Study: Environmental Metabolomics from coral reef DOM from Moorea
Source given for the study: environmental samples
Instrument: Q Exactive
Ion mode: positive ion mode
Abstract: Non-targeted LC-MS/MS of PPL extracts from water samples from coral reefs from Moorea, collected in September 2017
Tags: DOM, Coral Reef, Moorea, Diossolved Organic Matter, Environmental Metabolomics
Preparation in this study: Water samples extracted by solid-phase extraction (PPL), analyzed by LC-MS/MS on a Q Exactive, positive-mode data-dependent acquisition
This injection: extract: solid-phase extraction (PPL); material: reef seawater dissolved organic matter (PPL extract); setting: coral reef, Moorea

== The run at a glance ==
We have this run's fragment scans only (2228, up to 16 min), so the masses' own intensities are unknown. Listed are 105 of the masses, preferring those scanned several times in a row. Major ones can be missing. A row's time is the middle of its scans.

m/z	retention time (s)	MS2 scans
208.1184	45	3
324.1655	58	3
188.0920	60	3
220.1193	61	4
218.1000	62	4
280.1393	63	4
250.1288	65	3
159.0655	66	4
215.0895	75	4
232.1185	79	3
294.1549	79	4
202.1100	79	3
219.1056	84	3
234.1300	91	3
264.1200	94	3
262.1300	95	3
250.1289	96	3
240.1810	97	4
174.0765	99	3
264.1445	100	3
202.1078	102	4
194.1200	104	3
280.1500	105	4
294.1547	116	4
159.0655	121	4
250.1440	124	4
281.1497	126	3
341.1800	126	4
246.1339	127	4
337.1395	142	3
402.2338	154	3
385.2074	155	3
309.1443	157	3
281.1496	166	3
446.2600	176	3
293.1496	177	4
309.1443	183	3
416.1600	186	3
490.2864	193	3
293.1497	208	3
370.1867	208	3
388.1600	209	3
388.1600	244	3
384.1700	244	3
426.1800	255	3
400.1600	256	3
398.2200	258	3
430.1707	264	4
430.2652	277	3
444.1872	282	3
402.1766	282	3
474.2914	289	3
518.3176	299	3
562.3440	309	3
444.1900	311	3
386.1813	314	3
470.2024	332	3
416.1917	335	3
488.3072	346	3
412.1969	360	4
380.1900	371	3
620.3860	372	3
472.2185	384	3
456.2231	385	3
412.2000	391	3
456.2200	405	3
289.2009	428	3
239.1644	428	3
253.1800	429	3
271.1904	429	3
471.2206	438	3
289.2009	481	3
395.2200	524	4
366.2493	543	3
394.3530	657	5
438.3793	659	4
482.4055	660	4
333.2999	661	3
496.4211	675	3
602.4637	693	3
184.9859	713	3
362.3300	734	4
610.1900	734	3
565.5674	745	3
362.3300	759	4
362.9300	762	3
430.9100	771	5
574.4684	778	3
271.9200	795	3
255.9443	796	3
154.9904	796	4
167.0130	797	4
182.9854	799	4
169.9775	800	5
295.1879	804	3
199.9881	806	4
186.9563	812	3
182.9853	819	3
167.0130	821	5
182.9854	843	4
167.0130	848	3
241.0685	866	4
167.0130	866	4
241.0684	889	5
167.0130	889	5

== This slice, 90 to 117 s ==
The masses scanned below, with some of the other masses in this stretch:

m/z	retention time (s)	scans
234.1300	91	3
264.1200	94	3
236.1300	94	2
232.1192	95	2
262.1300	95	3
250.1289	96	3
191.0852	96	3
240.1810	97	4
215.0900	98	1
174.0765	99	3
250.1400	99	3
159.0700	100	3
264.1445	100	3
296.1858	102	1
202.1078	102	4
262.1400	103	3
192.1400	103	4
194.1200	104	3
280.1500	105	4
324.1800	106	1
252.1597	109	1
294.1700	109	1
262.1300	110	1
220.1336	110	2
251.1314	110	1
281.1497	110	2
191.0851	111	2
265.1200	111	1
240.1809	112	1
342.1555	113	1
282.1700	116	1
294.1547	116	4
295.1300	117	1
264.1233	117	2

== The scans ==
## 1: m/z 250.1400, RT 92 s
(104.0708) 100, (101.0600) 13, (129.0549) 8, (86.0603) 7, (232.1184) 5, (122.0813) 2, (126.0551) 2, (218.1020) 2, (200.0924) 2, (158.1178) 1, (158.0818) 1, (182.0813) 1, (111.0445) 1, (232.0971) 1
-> Ion formula probably C9H20N3O5+. Another ion of the same compound would help confirm this. Confidence 0.89.
Peaks:
  129.0549: C6H9O3+
  104.0708: C4H10NO2+
  101.0600: C5H9O2+
  86.0603: C4H8NO+

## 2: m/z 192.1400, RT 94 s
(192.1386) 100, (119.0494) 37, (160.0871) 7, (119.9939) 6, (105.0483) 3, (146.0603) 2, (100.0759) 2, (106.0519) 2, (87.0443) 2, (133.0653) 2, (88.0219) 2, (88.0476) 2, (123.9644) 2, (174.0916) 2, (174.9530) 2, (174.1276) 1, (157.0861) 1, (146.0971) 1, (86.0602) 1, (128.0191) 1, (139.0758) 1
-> By mass alone: 100.0759 C5H10NO+.

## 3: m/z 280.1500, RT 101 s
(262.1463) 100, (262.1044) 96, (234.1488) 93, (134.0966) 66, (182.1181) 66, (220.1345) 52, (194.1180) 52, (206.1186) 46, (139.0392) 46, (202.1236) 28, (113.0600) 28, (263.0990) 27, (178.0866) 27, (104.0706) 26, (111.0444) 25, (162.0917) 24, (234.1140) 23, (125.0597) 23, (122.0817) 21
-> By mass alone: 125.0597 C7H9O2+, 122.0817 C4H12NO3+, 113.0600 C6H9O2+, 104.0706 C4H10NO2+.

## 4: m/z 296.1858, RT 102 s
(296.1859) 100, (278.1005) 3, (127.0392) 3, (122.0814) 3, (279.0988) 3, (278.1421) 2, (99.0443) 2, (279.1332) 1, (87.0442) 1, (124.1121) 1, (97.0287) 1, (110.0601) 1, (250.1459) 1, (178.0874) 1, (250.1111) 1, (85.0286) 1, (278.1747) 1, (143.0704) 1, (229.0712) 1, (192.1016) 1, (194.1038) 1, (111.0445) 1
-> Ion C16H26NO4+, likely [M+H]+ of C16H25NO4; structure open. Confidence 0.77.
Peaks:
  296.1859: C16H26NO4+ precursor
  278.1747: C16H24NO3+
  192.1016: C11H14NO2+
  178.0874: C10H12NO2+
  143.0704: C7H11O3+
  127.0392: C6H7O3+
  124.1121: C8H14N+
  122.0814: C4H12NO3+
  111.0445: C6H7O2+
  110.0601: C6H8NO+
  99.0443: C5H7O2+
  97.0287: C5H5O2+
  87.0442: C4H7O2+
  85.0286: C4H5O2+

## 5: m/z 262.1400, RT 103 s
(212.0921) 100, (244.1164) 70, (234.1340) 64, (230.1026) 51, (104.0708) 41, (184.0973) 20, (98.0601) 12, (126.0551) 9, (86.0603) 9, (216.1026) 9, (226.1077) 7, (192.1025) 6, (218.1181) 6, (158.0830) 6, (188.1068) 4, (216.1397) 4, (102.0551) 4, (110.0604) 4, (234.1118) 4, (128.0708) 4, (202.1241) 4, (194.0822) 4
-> By mass alone: 126.0551 C6H8NO2+, 104.0708 C4H10NO2+, 98.0601 C5H8NO+, 86.0603 C4H8NO+.

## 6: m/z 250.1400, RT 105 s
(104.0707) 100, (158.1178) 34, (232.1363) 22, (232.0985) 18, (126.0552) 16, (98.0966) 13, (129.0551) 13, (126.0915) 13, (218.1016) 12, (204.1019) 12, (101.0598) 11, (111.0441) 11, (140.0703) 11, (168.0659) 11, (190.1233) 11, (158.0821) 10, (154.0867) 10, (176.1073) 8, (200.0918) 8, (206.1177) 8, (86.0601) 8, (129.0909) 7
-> Tentative formulas, best first: C9H20N3O5+ 0.13. By mass alone: 158.1178 C8H16NO2+, 154.0867 C8H12NO2+, 129.0909 C7H13O2+, 129.0551 C6H9O3+, 126.0915 C7H12NO+, 126.0552 C6H8NO2+, 111.0441 C6H7O2+, 104.0707 C4H10NO2+, 101.0598 C5H9O2+, 98.0966 C6H12N+, 86.0601 C4H8NO+.

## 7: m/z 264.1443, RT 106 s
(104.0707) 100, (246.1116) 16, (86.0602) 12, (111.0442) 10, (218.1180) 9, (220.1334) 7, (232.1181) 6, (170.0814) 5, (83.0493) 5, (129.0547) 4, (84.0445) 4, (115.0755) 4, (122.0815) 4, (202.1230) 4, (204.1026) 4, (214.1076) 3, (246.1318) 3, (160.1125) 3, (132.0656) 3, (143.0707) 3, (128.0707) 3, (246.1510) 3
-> Ion C11H22NO6+, likely [M+H]+ of C11H21NO6; structure open. A better scan would help confirm this. Confidence 0.80.
Peaks:
  232.1181: C10H18NO5+
  170.0814: C8H12NO3+
  129.0547: C6H9O3+
  111.0442: C6H7O2+
  104.0707: C4H10NO2+
  86.0602: C4H8NO+
  84.0445: C4H6NO+
  83.0493: C5H7O+

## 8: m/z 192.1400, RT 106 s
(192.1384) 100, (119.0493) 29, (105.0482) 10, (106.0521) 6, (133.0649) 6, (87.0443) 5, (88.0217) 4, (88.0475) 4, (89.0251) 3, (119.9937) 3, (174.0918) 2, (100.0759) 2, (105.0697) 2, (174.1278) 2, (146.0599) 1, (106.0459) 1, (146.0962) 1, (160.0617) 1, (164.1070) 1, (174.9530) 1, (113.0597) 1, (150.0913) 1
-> By mass alone: 174.1278 C12H16N+, 105.0697 C8H9+, 100.0759 C5H10NO+.

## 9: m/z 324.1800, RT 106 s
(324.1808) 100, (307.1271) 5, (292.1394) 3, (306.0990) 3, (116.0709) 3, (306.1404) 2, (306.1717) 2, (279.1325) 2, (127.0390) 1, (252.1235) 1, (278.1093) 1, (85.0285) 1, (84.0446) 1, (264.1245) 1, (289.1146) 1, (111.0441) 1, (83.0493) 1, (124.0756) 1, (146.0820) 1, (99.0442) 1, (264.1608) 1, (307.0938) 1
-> Ion formula probably C17H26NO5+. A better scan would help confirm this.

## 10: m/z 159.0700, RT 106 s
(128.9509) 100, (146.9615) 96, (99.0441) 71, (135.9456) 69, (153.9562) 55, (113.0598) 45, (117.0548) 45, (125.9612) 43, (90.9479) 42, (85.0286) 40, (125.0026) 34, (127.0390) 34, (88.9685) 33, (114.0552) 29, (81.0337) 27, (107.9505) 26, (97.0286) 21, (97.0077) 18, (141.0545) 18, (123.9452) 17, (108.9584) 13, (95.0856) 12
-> Likely inorganic or metal-containing ion. A better scan would help confirm this. Confidence 0.78.

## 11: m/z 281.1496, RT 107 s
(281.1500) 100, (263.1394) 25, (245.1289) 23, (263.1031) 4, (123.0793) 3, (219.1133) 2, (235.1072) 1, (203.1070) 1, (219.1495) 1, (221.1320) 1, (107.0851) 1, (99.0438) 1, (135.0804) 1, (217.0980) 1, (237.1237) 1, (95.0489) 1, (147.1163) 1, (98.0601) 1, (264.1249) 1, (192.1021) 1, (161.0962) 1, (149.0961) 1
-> Ion formula C14H21N2O4+; adduct and structure open. Confidence 0.99.
Possible structures for C14H20N2O4 [M+H]+ (probability):
  NCCCC(NC(Cc1ccccc1)C(=O)O)C(=O)O: 0.16
  2,5-bis(propylamino)terephthalic acid, CCCNc1cc(C(=O)O)c(NCCC)cc1C(=O)O: 0.09
  other: 0.75
Peaks:
  281.1500: C14H21N2O4+ precursor
  263.1394: C14H19N2O3+
  245.1289: C14H17N2O2+
  235.1072: C12H15N2O3+
  219.1495: C13H19N2O+
  219.1133: C12H15N2O2+
  203.1070: C13H15O2+

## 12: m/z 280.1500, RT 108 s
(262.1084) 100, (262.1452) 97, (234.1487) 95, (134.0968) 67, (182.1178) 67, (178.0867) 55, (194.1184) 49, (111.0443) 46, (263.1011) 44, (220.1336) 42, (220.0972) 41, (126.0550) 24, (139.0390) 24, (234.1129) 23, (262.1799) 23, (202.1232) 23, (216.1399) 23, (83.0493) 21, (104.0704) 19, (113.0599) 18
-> By mass alone: 134.0968 C9H12N+, 126.0550 C6H8NO2+, 113.0599 C6H9O2+, 104.0704 C4H10NO2+, 83.0493 C5H7O+.

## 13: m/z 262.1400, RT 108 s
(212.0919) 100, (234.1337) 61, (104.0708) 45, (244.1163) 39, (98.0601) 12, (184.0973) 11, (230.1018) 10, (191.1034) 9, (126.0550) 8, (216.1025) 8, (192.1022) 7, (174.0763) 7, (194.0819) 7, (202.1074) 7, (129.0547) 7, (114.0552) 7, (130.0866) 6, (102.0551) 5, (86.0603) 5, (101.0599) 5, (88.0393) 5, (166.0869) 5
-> Tentative formulas, best first: C10H20N3O5+ 0.40. By mass alone: 174.0763 C7H12NO4+, 130.0866 C6H12NO2+, 129.0547 C6H9O3+, 126.0550 C6H8NO2+, 114.0552 C5H8NO2+, 104.0708 C4H10NO2+, 102.0551 C4H8NO2+, 98.0601 C5H8NO+, 86.0603 C4H8NO+.

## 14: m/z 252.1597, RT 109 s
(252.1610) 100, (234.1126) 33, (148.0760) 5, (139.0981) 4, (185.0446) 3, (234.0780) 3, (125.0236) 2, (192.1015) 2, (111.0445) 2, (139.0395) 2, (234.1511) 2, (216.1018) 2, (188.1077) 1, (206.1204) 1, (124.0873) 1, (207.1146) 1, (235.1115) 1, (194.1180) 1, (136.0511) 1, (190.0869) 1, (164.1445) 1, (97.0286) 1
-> Ion formula probably C14H22NO3+. Another ion of the same compound would help confirm this.

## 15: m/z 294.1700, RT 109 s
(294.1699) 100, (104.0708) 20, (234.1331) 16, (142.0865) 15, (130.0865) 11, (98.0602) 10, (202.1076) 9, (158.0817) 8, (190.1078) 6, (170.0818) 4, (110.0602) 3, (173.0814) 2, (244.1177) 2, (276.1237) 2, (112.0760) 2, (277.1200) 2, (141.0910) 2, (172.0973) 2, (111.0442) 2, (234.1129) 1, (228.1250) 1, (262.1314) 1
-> Ion formula probably C16H24NO4+. A better scan would help confirm this. Confidence 0.79.
Peaks:
  294.1699: C16H24NO4+ precursor
  234.1129: C13H16NO3+
  202.1076: C9H16NO4+
  190.1078: C8H16NO4+
  173.0814: C8H13O4+
  172.0973: C8H14NO3+
  170.0818: C8H12NO3+
  158.0817: C7H12NO3+
  142.0865: C7H12NO2+
  141.0910: C8H13O2+
  130.0865: C6H12NO2+
  112.0760: C6H10NO+
  111.0442: C6H7O2+
  110.0602: C6H8NO+
  104.0708: C4H10NO2+
  98.0602: C5H8NO+

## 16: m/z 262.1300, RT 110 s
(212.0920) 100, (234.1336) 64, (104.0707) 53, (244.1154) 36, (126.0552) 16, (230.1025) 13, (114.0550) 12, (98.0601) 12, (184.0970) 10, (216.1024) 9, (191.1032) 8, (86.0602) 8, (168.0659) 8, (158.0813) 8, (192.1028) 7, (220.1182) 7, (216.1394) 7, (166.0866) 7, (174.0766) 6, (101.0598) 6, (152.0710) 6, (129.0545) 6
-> By mass alone: 158.0813 C7H12NO3+, 129.0545 C6H9O3+, 126.0552 C6H8NO2+, 114.0550 C5H8NO2+, 104.0707 C4H10NO2+, 101.0598 C5H9O2+, 98.0601 C5H8NO+, 86.0602 C4H8NO+.

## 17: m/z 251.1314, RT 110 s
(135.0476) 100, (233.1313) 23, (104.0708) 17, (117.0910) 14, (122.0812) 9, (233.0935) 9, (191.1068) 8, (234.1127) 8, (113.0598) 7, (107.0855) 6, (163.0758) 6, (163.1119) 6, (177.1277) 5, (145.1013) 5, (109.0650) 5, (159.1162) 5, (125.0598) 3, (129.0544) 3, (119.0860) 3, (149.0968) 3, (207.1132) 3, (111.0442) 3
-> By mass alone: 145.1013 C11H13+, 122.0812 C4H12NO3+, 117.0910 C6H13O2+, 107.0855 C8H11+.

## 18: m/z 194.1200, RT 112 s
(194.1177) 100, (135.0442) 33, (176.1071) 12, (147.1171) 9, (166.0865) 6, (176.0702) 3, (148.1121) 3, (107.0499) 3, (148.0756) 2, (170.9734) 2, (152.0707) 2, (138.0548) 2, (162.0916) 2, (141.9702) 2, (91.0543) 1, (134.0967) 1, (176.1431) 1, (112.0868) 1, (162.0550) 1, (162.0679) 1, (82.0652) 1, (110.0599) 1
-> Ion C11H16NO2+, likely [M+H]+ of C11H15NO2; structure open. Confidence 0.82.
Peaks:
  194.1177: C11H16NO2+ precursor
  176.1071: C11H14NO+
  166.0865: C9H12NO2+
  162.0916: C10H12NO+
  152.0707: C8H10NO2+
  148.1121: C10H14N+
  148.0756: C9H10NO+
  138.0548: C7H8NO2+
  135.0442: C8H7O2+
  107.0499: C7H7O+
  91.0543: C7H7+

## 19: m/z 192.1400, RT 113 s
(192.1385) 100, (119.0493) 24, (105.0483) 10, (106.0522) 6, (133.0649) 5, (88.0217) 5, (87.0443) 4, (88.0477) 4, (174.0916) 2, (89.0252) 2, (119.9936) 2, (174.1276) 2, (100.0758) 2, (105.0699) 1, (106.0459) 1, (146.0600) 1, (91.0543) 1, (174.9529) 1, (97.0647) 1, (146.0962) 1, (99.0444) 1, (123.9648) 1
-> Tentatively DEET, CCN(CC)C(=O)c1cccc(C)c1 or a related isomer (C12H17NO, [M+H]+).

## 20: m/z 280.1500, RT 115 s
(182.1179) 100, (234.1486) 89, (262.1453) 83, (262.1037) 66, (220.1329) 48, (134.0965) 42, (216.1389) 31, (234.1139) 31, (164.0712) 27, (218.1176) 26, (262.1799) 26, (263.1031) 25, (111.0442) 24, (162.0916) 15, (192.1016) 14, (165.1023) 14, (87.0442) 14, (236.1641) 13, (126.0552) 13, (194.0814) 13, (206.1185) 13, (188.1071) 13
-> By mass alone: 87.0442 C4H7O2+.

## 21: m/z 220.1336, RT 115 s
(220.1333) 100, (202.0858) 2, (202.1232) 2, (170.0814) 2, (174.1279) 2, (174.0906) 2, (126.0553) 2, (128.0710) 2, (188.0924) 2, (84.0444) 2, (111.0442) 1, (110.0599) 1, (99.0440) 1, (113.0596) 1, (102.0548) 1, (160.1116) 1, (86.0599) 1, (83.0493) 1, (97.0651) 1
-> Ion formula C13H18NO2+; adduct and structure open. Confidence 1.00.
Peaks:
  220.1333: C13H18NO2+ precursor
  202.1232: C13H16NO+
  174.1279: C12H16N+
  174.0906: C11H12NO+
  160.1116: C11H14N+
  128.0710: C6H10NO2+
  126.0553: C6H8NO2+
  113.0596: C6H9O2+
  111.0442: C6H7O2+
  110.0599: C6H8NO+
  102.0548: C4H8NO2+
  99.0440: C5H7O2+
  97.0651: C6H9O+
  86.0599: C4H8NO+
  84.0444: C4H6NO+
  83.0493: C5H7O+

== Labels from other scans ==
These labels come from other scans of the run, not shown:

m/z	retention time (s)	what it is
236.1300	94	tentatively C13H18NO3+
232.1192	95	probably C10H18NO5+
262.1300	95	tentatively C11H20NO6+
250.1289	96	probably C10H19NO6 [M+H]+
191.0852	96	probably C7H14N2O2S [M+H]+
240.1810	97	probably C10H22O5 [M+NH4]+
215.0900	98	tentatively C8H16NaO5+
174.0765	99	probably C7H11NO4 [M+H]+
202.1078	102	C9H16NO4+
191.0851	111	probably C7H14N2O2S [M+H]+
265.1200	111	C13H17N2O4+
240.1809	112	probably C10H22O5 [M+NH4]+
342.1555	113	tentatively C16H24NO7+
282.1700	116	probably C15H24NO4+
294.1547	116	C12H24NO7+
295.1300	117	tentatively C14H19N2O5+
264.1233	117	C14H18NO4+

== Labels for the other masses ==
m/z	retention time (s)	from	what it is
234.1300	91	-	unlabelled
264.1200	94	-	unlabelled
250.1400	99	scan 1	tentatively C9H20N3O5+
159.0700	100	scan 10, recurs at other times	probably an inorganic or metal-containing ion (perhaps background, or a peak's tail)
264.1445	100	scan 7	probably C11H21NO6 [M+H]+
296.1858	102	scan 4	probably C16H25NO4 [M+H]+
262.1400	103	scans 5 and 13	unlabelled
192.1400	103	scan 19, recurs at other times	tentatively DEET or an isomer, C12H17NO [M+H]+ (perhaps background, or a peak's tail)
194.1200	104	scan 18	probably C11H15NO2 [M+H]+
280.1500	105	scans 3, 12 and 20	unlabelled
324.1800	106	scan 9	tentatively C17H26NO5+
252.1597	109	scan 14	tentatively C14H22NO3+
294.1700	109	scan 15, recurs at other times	tentatively C16H24NO4+ (perhaps background, or a peak's tail)
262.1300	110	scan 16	unlabelled
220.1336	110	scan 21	C13H18NO2+
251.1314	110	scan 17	unlabelled
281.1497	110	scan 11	C14H21N2O4+